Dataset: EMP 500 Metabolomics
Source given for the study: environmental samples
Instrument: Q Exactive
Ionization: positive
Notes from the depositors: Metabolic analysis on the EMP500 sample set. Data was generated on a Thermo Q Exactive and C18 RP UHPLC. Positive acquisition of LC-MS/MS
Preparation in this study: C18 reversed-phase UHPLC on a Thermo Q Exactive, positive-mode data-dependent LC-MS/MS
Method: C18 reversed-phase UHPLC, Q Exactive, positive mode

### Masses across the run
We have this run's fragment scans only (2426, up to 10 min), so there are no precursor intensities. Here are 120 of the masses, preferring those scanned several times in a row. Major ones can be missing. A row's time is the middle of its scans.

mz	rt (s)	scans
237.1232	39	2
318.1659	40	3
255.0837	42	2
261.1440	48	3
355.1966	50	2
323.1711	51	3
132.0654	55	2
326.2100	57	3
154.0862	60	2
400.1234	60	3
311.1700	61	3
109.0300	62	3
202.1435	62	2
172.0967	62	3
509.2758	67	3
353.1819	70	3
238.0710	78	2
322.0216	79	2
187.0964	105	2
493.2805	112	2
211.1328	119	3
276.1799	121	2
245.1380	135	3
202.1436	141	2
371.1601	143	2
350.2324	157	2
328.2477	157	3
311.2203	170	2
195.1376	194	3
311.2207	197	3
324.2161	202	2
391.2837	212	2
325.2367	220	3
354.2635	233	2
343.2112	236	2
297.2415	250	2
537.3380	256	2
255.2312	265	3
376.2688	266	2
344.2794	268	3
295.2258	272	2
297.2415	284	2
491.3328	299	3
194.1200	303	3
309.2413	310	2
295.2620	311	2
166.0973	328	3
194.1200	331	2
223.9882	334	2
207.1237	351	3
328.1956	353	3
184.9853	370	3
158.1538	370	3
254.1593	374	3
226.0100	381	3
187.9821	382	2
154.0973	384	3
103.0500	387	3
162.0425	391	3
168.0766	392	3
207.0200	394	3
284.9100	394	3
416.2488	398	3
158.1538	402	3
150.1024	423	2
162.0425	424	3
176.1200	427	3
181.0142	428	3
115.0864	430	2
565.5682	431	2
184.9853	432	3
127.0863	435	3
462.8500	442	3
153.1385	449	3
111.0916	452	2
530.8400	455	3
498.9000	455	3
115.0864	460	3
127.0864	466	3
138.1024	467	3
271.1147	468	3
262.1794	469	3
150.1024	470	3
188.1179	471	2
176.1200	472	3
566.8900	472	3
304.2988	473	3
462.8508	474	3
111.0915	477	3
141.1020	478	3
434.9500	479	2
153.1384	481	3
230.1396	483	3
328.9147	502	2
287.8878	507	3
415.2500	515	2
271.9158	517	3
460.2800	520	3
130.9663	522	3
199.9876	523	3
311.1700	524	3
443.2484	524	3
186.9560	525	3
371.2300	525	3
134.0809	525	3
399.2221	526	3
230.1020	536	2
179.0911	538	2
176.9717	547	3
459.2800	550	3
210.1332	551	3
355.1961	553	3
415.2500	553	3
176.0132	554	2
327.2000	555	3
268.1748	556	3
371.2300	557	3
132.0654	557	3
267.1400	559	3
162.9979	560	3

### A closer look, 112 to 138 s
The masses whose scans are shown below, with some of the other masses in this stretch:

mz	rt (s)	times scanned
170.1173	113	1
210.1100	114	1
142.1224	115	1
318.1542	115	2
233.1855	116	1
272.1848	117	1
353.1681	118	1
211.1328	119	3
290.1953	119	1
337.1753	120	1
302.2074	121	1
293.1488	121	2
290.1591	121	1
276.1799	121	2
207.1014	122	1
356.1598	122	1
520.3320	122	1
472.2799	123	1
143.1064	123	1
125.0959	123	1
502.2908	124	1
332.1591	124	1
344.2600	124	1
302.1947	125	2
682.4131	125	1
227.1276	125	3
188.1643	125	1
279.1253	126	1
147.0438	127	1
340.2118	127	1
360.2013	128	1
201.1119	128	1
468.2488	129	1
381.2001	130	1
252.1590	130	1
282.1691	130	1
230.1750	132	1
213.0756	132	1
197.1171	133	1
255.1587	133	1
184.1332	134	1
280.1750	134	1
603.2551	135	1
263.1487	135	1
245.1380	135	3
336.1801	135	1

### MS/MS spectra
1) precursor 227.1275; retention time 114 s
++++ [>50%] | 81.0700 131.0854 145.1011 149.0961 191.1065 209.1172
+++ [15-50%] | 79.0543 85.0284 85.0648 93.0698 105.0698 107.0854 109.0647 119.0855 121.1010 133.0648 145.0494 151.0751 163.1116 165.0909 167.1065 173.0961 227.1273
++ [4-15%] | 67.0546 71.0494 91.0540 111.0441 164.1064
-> Ion C12H19O4+, likely [M+H]+ of C12H18O4; structure open.
Peak assignments:
  m/z 227.1273 C12H19O4+ (precursor)
  m/z 209.1172 C12H17O3+ loss of H2O
  m/z 191.1065 C12H15O2+ loss of 2 H2O
  m/z 173.0961 C12H13O+ loss of 3 H2O
  m/z 167.1065 C10H15O2+ loss of C2H4O2
  m/z 165.0909 C10H13O2+ loss of C2H6O2
  m/z 163.1116 C11H15O+ loss of CH2O2 + H2O
  m/z 151.0751 C9H11O2+ loss of C3H8O2
  m/z 149.0961 C10H13O+ loss of C2H6O3
  m/z 145.1011 C11H13+
  m/z 145.0494 C6H9O4+ loss of C6H10
  m/z 133.0648 C9H9O+
  m/z 131.0854 C10H11+
  m/z 121.1010 C9H13+ loss of C3H6O4
  m/z 119.0855 C9H11+ loss of C3H8O4
  m/z 111.0441 C6H7O2+ loss of C6H12O2
  m/z 109.0647 C7H9O+ loss of C5H10O3
  m/z 107.0854 C8H11+ loss of C4H8O4
  m/z 105.0698 C8H9+ loss of C4H10O4
  m/z 93.0698 C7H9+ loss of C5H10O4
  m/z 91.0540 C7H7+ loss of C5H12O4
  m/z 85.0648 C5H9O+ loss of C7H10O3
  m/z 85.0284 C4H5O2+ loss of C8H14O2
  m/z 81.0700 C6H9+ loss of C6H10O4
  m/z 79.0543 C6H7+ loss of C6H12O4
  m/z 71.0494 C4H7O+ loss of C8H12O3
  m/z 67.0546 C5H7+ loss of C7H12O4
Possible structures for C12H18O4 [M+H]+ (probability):
  12-hydroxyjasmonic acid, O=C(O)CC1CCC(=O)C1CC=CCCO (13%)
  5-[2-(5-acetyloxolan-2-yl)ethyl]oxolan-2-one, CC(=O)C1CCC(CCC2CCC(=O)O2)O1 (3%)
  something else (84%)

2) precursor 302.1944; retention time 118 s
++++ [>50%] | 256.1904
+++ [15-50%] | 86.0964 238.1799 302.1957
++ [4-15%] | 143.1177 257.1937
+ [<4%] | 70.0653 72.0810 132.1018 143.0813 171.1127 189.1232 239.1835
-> Ion C15H28NO5+, likely [M+H]+ of C15H27NO5; structure open.
Peak assignments:
  m/z 302.1957 C15H28NO5+ (precursor)
  m/z 256.1904 C14H26NO3+ loss of CH2O2
  m/z 238.1799 C14H24NO2+ loss of CH2O2 + H2O
  m/z 86.0964 C5H12N+

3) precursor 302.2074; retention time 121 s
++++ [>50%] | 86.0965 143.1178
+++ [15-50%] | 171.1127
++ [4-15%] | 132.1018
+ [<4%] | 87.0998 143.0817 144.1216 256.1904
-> Ion C14H28N3O4+, likely [M+H]+ of C14H27N3O4; structure open.
Peak assignments:
  m/z 171.1127 C8H15N2O2+ loss of C6H13NO2
  m/z 143.1178 C7H15N2O+ loss of C7H13NO3
  m/z 132.1018 C6H14NO2+ loss of C8H14N2O2
  m/z 86.0965 C5H12N+
Possible structures for C14H27N3O4 [M+H]+ (probability):
  Gly-Ile-Ile, CCC(C)C(NC(=O)C(NC(=O)CN)C(C)CC)C(=O)O (17%)
  Gly-Leu-Ile, CCC(C)C(NC(=O)C(CC(C)C)NC(=O)CN)C(=O)O (5%)
  Gly-Ile-Leu, CCC(C)C(NC(=O)CN)C(=O)NC(CC(C)C)C(=O)O (4%)
  something else (74%)

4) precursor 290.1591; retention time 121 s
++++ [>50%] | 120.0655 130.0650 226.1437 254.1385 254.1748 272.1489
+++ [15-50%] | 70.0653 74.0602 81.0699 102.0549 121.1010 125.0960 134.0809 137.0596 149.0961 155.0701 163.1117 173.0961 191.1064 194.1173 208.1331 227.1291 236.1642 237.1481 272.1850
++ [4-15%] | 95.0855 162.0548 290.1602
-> Ion C13H24NO6+, likely [M+H]+ of C13H23NO6; structure open.
Peak assignments:
  m/z 290.1602 C13H24NO6+ (precursor)
  m/z 272.1489 C13H22NO5+ loss of H2O
  m/z 254.1385 C13H20NO4+ loss of 2 H2O
  m/z 227.1291 C12H19O4+ loss of CH5NO2
  m/z 226.1437 C12H20NO3+ loss of CH2O2 + H2O
  m/z 208.1331 C12H18NO2+
  m/z 194.1173 C11H16NO2+
  m/z 191.1064 C12H15O2+
  m/z 173.0961 C12H13O+
  m/z 163.1117 C11H15O+
  m/z 155.0701 C8H11O3+ loss of C5H13NO3
  m/z 149.0961 C10H13O+
  m/z 137.0596 C8H9O2+
  m/z 134.0809 C5H12NO3+ loss of C8H12O3
  m/z 130.0650 C9H8N+
  m/z 125.0960 C8H13O+ loss of C5H11NO5
  m/z 121.1010 C9H13+ loss of C4H11NO6
  m/z 120.0655 C4H10NO3+ loss of C9H14O3
  m/z 102.0549 C4H8NO2+ loss of C9H16O4
  m/z 95.0855 C7H11+ loss of C6H13NO6
  m/z 81.0699 C6H9+
  m/z 74.0602 C3H8NO+
  m/z 70.0653 C4H8N+

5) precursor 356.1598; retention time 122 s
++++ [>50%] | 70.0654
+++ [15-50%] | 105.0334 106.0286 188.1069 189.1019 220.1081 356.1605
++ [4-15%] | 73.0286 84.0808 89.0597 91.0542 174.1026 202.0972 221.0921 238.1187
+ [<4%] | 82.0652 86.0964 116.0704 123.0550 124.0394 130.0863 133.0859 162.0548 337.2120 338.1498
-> Ion C19H22N3O4+, likely [M+H]+ of C19H21N3O4; structure open.
Peak assignments:
  m/z 356.1605 C19H22N3O4+ (precursor)
  m/z 238.1187 C11H16N3O3+ loss of C8H6O
  m/z 221.0921 C11H13N2O3+ loss of C8H9NO
  m/z 220.1081 C11H14N3O2+ loss of C8H8O2
  m/z 202.0972 C11H12N3O+ loss of C8H10O3
  m/z 189.1019 C11H13N2O+ loss of C8H9NO3
  m/z 188.1069 C12H14NO+ loss of C7H8N2O3
  m/z 174.1026 C10H12N3+ loss of C9H10O4
  m/z 106.0286 C6H4NO+
  m/z 105.0334 C7H5O+
  m/z 91.0542 C7H7+
  m/z 84.0808 C5H10N+
  m/z 73.0286 C3H5O2+
  m/z 70.0654 C4H8N+

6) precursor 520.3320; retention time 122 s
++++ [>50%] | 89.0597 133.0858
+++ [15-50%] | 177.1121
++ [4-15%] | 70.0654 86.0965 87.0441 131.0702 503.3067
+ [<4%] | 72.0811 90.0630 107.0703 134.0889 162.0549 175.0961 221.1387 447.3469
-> The ion is C22H50NO12+. Likely class: Organooxygen compounds.
Peak assignments:
  m/z 503.3067 C22H47O12+ loss of NH3
  m/z 177.1121 C8H17O4+
  m/z 133.0858 C6H13O3+
  m/z 131.0702 C6H11O3+
  m/z 89.0597 C4H9O2+
  m/z 87.0441 C4H7O2+

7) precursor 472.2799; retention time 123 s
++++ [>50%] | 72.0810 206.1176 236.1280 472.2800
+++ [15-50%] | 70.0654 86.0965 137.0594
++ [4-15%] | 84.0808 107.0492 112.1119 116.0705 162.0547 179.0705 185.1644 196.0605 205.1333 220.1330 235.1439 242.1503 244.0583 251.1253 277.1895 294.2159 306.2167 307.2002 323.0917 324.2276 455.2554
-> Ion C26H38N3O5+, likely [M+H]+ of C26H37N3O5; structure open. Likely class: Phenols.
Peak assignments:
  m/z 472.2800 C26H38N3O5+ (precursor)
  m/z 455.2554 C26H35N2O5+ loss of NH3
  m/z 324.2276 C17H30N3O3+ loss of C9H8O2
  m/z 307.2002 C17H27N2O3+ loss of C9H11NO2
  m/z 306.2167 C17H28N3O2+ loss of C9H10O3
  m/z 294.2159 C16H28N3O2+ loss of C10H10O3
  m/z 277.1895 C16H25N2O2+ loss of C10H13NO3
  m/z 251.1253 C12H17N3O3+•
  m/z 242.1503 C11H20N3O3+
  m/z 236.1280 C13H18NO3+
  m/z 235.1439 C13H19N2O2+
  m/z 220.1330 C13H18NO2+
  m/z 206.1176 C12H16NO2+
  m/z 205.1333 C12H17N2O+
  m/z 196.0605 C9H10NO4+
  m/z 185.1644 C10H21N2O+
  m/z 179.0705 C10H11O3+
  m/z 162.0547 C9H8NO2+
  m/z 137.0594 C8H9O2+
  m/z 116.0705 C5H10NO2+
  m/z 112.1119 C7H14N+
  m/z 107.0492 C7H7O+
  m/z 86.0965 C5H12N+
  m/z 84.0808 C5H10N+
  m/z 72.0810 C4H10N+
  m/z 70.0654 C4H8N+
Possible structures for C26H37N3O5 [M+H]+ (probability):
  COc1cc(CCC(=O)NCCCN(CCCCN)C(=O)CCc2ccc(O)cc2)ccc1O (in silico) (12%)
  COc1cc(CCC(=O)N(CCCCN)CCCNC(=O)CCc2ccc(O)cc2)ccc1O (in silico) (5%)
  something else (83%)

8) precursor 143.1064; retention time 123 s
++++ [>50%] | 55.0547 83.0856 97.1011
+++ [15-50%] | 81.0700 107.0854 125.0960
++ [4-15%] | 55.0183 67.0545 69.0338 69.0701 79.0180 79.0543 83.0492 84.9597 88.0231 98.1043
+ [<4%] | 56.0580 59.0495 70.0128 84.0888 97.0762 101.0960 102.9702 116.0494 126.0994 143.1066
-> Ion C8H15O2+, likely [M+H]+ of C8H14O2; structure open.
Peak assignments:
  m/z 143.1066 C8H15O2+ (precursor)
  m/z 125.0960 C8H13O+ loss of H2O
  m/z 107.0854 C8H11+ loss of 2 H2O
  m/z 97.1011 C7H13+ loss of CH2O2
  m/z 83.0856 C6H11+ loss of C2H4O2
  m/z 83.0492 C5H7O+ loss of C3H8O
  m/z 81.0700 C6H9+ loss of C2H6O2
  m/z 79.0543 C6H7+
  m/z 69.0701 C5H9+ loss of C3H6O2
  m/z 69.0338 C4H5O+ loss of C4H10O
  m/z 67.0545 C5H7+ loss of C3H8O2
  m/z 55.0547 C4H7+ loss of C4H8O2
  m/z 55.0183 C3H3O+ loss of C5H12O
Possible structures for C8H14O2 [M+H]+ (probability):
  CCCC1CCCC(=O)O1 (26%)
  gamma-Octanolactone, CCCCC1CCC(=O)O1 (13%)
  6,6-dimethyloxepan-2-one, CC1(C)CCCC(=O)OC1 (3%)
  something else (58%)

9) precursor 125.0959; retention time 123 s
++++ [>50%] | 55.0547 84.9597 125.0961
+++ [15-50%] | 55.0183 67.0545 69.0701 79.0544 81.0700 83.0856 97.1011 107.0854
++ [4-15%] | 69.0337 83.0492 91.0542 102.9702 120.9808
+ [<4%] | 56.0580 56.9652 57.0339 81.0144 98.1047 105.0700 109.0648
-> Appears at about the same time as scan 8, and together they fit one molecule, C8H14O2, as [M+H]+ there and [M+H-H2O]+ here. So this ion is probably C8H13O+.
Peak assignments:
  m/z 125.0961 C8H13O+ (precursor)
  m/z 107.0854 C8H11+ loss of H2O
  m/z 97.1011 C7H13+ loss of CO
  m/z 91.0542 C7H7+
  m/z 83.0856 C6H11+ loss of C2H2O
  m/z 83.0492 C5H7O+ loss of C3H6
  m/z 81.0700 C6H9+ loss of C2H4O
  m/z 79.0544 C6H7+ loss of C2H6O
  m/z 69.0701 C5H9+ loss of C3H4O
  m/z 69.0337 C4H5O+ loss of C4H8
  m/z 67.0545 C5H7+ loss of C3H6O
  m/z 55.0547 C4H7+ loss of C4H6O
  m/z 55.0183 C3H3O+ loss of C5H10

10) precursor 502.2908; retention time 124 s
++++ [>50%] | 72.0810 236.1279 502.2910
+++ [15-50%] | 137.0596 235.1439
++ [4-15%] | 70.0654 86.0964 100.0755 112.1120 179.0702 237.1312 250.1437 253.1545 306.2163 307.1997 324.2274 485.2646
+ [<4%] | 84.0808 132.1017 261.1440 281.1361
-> Ion C27H40N3O6+, likely [M+H]+ of C27H39N3O6; structure open. Likely class: Phenols.
Peak assignments:
  m/z 502.2910 C27H40N3O6+ (precursor)
  m/z 485.2646 C27H37N2O6+ loss of NH3
  m/z 324.2274 C17H30N3O3+ loss of C10H10O3
  m/z 307.1997 C17H27N2O3+ loss of C10H13NO3
  m/z 306.2163 C17H28N3O2+ loss of C10H12O4
  m/z 253.1545 C13H21N2O3+
  m/z 250.1437 C14H20NO3+
  m/z 236.1279 C13H18NO3+
  m/z 235.1439 C13H19N2O2+
  m/z 179.0702 C10H11O3+
  m/z 137.0596 C8H9O2+
  m/z 112.1120 C7H14N+
  m/z 100.0755 C5H10NO+
  m/z 86.0964 C5H12N+
  m/z 72.0810 C4H10N+
  m/z 70.0654 C4H8N+
Possible structures for C27H39N3O6 [M+H]+ (probability):
  COc1cc(CCC(=O)NCCCCNCCCNC(=O)CCc2ccc(O)c(OC)c2)ccc1O (in silico) (16%)
  COc1ccc(CCC(=O)NCCCCNCCCNC(=O)CCc2ccc(OC)c(O)c2)cc1O (in silico) (3%)
  something else (81%)

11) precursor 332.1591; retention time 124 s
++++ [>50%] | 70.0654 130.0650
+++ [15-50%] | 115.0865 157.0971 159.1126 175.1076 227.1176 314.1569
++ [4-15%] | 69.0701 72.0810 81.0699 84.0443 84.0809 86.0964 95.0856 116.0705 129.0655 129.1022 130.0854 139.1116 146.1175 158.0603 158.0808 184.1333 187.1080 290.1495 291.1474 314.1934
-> Tentative composition C17H22N3O4+. This spectrum alone may not be enough to confirm it.
Peak assignments:
  m/z 290.1495 C15H20N3O3+ loss of C2H2O
  m/z 227.1176 C14H15N2O+ loss of C3H7NO3
  m/z 187.1080 C8H15N2O3+ loss of C9H7NO
  m/z 184.1333 C10H18NO2+ loss of C7H4N2O2
  m/z 175.1076 C7H15N2O3+ loss of C10H7NO
  m/z 159.1126 C7H15N2O2+ loss of C10H7NO2
  m/z 158.0808 C7H12NO3+ loss of C10H10N2O
  m/z 158.0603 C10H8NO+ loss of C7H14N2O3
  m/z 157.0971 C7H13N2O2+ loss of C10H9NO2
  m/z 146.1175 C7H16NO2+ loss of C10H6N2O2
  m/z 139.1116 C9H15O+ loss of C8H7N3O3
  m/z 130.0854 C6H12NO2+
  m/z 130.0650 C9H8N+
  m/z 129.1022 C6H13N2O+
  m/z 129.0655 C5H9N2O2+
  m/z 116.0705 C5H10NO2+
  m/z 115.0865 C5H11N2O+
  m/z 95.0856 C7H11+
  m/z 86.0964 C5H12N+
  m/z 84.0809 C5H10N+
  m/z 84.0443 C4H6NO+
  m/z 81.0699 C6H9+
  m/z 72.0810 C4H10N+
  m/z 70.0654 C4H8N+
  m/z 69.0701 C5H9+

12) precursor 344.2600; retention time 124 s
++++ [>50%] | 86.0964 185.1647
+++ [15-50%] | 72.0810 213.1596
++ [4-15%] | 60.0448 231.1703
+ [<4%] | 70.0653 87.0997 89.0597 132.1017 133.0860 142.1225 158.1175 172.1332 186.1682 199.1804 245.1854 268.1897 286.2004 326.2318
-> Fragments with one fitting formula: 86.0964 C5H12N+, 72.0810 C4H10N+.

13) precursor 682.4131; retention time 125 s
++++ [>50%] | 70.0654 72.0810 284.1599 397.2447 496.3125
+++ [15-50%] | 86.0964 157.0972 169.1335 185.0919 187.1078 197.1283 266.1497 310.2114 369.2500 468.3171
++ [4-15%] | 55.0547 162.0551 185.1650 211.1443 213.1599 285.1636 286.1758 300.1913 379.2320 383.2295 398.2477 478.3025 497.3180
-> Ion C32H56N7O9+, likely [M+H]+ of C32H55N7O9; structure open. Likely class: Polypeptides.
Peak assignments:
  m/z 496.3125 C24H42N5O6+ loss of C8H14N2O3
  m/z 310.2114 C16H28N3O3+
  m/z 284.1599 C13H22N3O4+
  m/z 266.1497 C13H20N3O3+
  m/z 213.1599 C11H21N2O2+
  m/z 211.1443 C11H19N2O2+
  m/z 197.1283 C10H17N2O2+
  m/z 187.1078 C8H15N2O3+
  m/z 185.1650 C10H21N2O+
  m/z 185.0919 C8H13N2O3+
  m/z 169.1335 C9H17N2O+
  m/z 162.0551 C9H8NO2+
  m/z 157.0972 C7H13N2O2+
  m/z 86.0964 C5H12N+
  m/z 72.0810 C4H10N+
  m/z 70.0654 C4H8N+
  m/z 55.0547 C4H7+

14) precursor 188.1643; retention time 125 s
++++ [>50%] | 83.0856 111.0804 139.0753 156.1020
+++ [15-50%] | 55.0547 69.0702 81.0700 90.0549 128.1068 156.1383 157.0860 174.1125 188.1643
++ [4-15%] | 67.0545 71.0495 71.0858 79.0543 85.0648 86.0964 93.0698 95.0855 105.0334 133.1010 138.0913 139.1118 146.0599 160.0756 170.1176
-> Tentative composition C10H22NO2+.
Peak assignments:
  m/z 188.1643 C10H22NO2+ (precursor)
  m/z 156.1383 C9H18NO+ loss of CH4O
  m/z 139.1118 C9H15O+
  m/z 128.1068 C7H14NO+ loss of C3H8O
  m/z 111.0804 C7H11O+
  m/z 95.0855 C7H11+
  m/z 93.0698 C7H9+
  m/z 90.0549 C3H8NO2+ loss of C7H14
  m/z 86.0964 C5H12N+ loss of C5H10O2
  m/z 85.0648 C5H9O+ loss of C5H13NO
  m/z 83.0856 C6H11+ loss of C4H11NO2
  m/z 81.0700 C6H9+
  m/z 79.0543 C6H7+
  m/z 71.0858 C5H11+ loss of C5H11NO2
  m/z 71.0495 C4H7O+ loss of C6H15NO
  m/z 69.0702 C5H9+ loss of C5H13NO2
  m/z 67.0545 C5H7+
  m/z 55.0547 C4H7+ loss of C6H15NO2

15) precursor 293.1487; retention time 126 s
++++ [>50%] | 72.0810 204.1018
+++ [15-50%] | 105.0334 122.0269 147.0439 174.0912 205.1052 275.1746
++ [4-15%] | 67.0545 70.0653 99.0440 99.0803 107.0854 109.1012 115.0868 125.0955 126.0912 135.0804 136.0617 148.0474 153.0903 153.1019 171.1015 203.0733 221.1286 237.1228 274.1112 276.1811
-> Tentative composition C15H21N2O4+.
Peak assignments:
  m/z 237.1228 C12H17N2O3+ loss of C3H4O
  m/z 221.1286 C12H17N2O2+ loss of C3H4O2
  m/z 204.1018 C12H14NO2+ loss of C3H7NO2
  m/z 174.0912 C11H12NO+ loss of C4H9NO3
  m/z 171.1015 C9H15O3+ loss of C6H6N2O
  m/z 153.1019 C8H13N2O+ loss of C7H8O3
  m/z 153.0903 C9H13O2+ loss of C6H8N2O2
  m/z 147.0439 C9H7O2+ loss of C6H14N2O2
  m/z 135.0804 C9H11O+ loss of C6H10N2O3
  m/z 126.0912 C7H12NO+ loss of C8H9NO3
  m/z 125.0955 C8H13O+ loss of C7H8N2O3
  m/z 115.0868 C5H11N2O+ loss of C10H10O3
  m/z 109.1012 C8H13+ loss of C7H8N2O4
  m/z 107.0854 C8H11+ loss of C7H10N2O4
  m/z 105.0334 C7H5O+ loss of C8H16N2O3
  m/z 99.0803 C6H11O+ loss of C9H10N2O3
  m/z 99.0440 C5H7O2+ loss of C10H14N2O2
  m/z 72.0810 C4H10N+
  m/z 70.0653 C4H8N+
  m/z 67.0545 C5H7+

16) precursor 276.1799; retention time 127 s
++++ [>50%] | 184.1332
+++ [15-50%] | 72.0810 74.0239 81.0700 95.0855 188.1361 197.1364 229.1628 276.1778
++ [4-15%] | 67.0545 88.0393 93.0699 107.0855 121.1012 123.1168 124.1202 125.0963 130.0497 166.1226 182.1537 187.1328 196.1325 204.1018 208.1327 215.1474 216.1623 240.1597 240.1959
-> Tentative composition C13H26NO5+.
Peak assignments:
  m/z 276.1778 C13H26NO5+ (precursor)
  m/z 240.1597 C13H22NO3+ loss of 2 H2O
  m/z 208.1327 C12H18NO2+
  m/z 196.1325 C11H18NO2+
  m/z 187.1328 C10H19O3+ loss of C3H7NO2
  m/z 184.1332 C10H18NO2+ loss of C3H8O3
  m/z 182.1537 C11H20NO+ loss of C2H6O4
  m/z 166.1226 C10H16NO+
  m/z 130.0497 C5H8NO3+ loss of C8H18O2
  m/z 125.0963 C8H13O+ loss of C5H13NO4
  m/z 123.1168 C9H15+ loss of C4H11NO5
  m/z 121.1012 C9H13+
  m/z 107.0855 C8H11+
  m/z 95.0855 C7H11+ loss of C6H15NO5
  m/z 93.0699 C7H9+
  m/z 88.0393 C3H6NO2+ loss of C10H20O3
  m/z 81.0700 C6H9+ loss of C7H17NO5
  m/z 74.0239 C2H4NO2+
  m/z 72.0810 C4H10N+
  m/z 67.0545 C5H7+
Possible structures (probability):
  NC(=O)CCCCCCCCC(=O)OCC(O)CO as [M+H]+ (in silico) (11%)
  (6-acetyloxy-3,4,5-trimethyloxan-2-yl)methyl acetate, CC(=O)OCC1OC(OC(C)=O)C(C)C(C)C1C as [M+NH4]+ (4%)
  something else (85%)

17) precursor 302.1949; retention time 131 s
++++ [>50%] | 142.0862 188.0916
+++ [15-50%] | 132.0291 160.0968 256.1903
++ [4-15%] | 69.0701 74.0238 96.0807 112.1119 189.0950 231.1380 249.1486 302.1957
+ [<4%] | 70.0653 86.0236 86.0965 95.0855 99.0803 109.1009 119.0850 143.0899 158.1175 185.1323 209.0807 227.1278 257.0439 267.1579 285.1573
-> Ion C15H28NO5+, likely [M+H]+ of C15H27NO5; structure open. Likely class: Carboxylic acids and derivatives.
Peak assignments:
  m/z 302.1957 C15H28NO5+ (precursor)
  m/z 256.1903 C14H26NO3+ loss of CH2O2
  m/z 249.1486 C15H21O3+ loss of 2 H2O + NH3
  m/z 231.1380 C15H19O2+
  m/z 188.0916 C8H14NO4+ loss of C7H14O
  m/z 160.0968 C7H14NO3+ loss of C8H14O2
  m/z 142.0862 C7H12NO2+ loss of C8H16O3
  m/z 132.0291 C4H6NO4+ loss of C11H22O
  m/z 112.1119 C7H14N+ loss of C8H14O5
  m/z 96.0807 C6H10N+
  m/z 74.0238 C2H4NO2+
  m/z 69.0701 C5H9+

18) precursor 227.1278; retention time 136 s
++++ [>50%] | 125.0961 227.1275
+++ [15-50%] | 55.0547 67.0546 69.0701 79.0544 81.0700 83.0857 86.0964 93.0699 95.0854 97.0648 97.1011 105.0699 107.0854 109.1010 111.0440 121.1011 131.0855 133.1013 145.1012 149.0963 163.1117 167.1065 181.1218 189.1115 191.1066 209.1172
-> Mass differences fit H2O to 209.1172, 2 H2O to 191.1066, CH2O2 + H2O to 163.1117, C6H10O4 to 81.0700. Fragments with one fitting formula: 149.0963 C10H13O+, 133.1013 C10H13+, 121.1011 C9H13+, 109.1010 C8H13+, 107.0854 C8H11+, 105.0699 C8H9+, 97.1011 C7H13+, 95.0854 C7H11+, 93.0699 C7H9+, 86.0964 C5H12N+, 83.0857 C6H11+, 81.0700 C6H9+, 79.0544 C6H7+, 69.0701 C5H9+, 67.0546 C5H7+, 55.0547 C4H7+.

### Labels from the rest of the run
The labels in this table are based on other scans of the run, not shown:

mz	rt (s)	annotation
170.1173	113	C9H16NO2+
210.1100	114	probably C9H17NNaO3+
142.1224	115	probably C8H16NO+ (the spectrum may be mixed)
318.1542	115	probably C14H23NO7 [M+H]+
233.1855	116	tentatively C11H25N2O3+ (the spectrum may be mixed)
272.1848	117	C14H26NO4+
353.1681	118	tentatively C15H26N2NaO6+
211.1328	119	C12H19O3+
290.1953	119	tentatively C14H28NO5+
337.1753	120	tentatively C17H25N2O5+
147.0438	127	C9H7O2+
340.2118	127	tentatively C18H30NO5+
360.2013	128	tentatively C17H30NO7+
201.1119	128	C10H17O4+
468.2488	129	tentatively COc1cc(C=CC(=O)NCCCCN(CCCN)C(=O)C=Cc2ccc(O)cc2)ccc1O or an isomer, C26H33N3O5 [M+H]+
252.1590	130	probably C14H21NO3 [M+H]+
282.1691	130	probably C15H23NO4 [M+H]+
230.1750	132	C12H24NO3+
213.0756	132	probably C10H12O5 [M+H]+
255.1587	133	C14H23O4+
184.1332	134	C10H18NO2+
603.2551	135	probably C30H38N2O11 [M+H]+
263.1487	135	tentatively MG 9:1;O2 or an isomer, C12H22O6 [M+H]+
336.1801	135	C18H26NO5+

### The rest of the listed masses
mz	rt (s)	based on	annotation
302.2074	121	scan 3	probably C14H27N3O4 [M+H]+
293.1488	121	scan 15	tentatively C15H21N2O4+
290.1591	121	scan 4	probably C13H23NO6 [M+H]+
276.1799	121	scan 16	tentatively C13H26NO5+
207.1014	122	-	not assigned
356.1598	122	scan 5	probably C19H21N3O4 [M+H]+
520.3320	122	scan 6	C22H50NO12+
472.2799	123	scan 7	probably C26H37N3O5 [M+H]+
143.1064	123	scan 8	probably C8H14O2 [M+H]+
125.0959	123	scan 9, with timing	probably [M+H-H2O]+ of the molecule that gives 143.1064 (C8H14O2)
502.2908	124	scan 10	probably C27H39N3O6 [M+H]+
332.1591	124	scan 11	tentatively C17H22N3O4+
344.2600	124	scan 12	not assigned
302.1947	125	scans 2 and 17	probably C15H27NO5 [M+H]+
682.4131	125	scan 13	probably C32H55N7O9 [M+H]+
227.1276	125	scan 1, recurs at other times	probably C12H18O4 [M+H]+ (perhaps background, or a peak's tail)
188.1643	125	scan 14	tentatively C10H22NO2+
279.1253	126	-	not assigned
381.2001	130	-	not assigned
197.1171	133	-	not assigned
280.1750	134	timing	probably [M+NH4]+ of the molecule that gives 263.1487 (tentatively MG 9:1;O2 or an isomer)
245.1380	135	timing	probably [M+H-H2O]+ of the molecule that gives 263.1487 (tentatively MG 9:1;O2 or an isomer)

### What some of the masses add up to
- At 123 s, 2 masses probably come from one molecule, C8H14O2: 143.1064 [M+H]+ and 125.0959 [M+H-H2O]+.
- At 135 s, 3 masses probably come from one molecule, tentatively MG 9:1;O2 or an isomer (C12H22O6): 263.1487 [M+H]+, 280.1750 [M+NH4]+ and 245.1380 [M+H-H2O]+.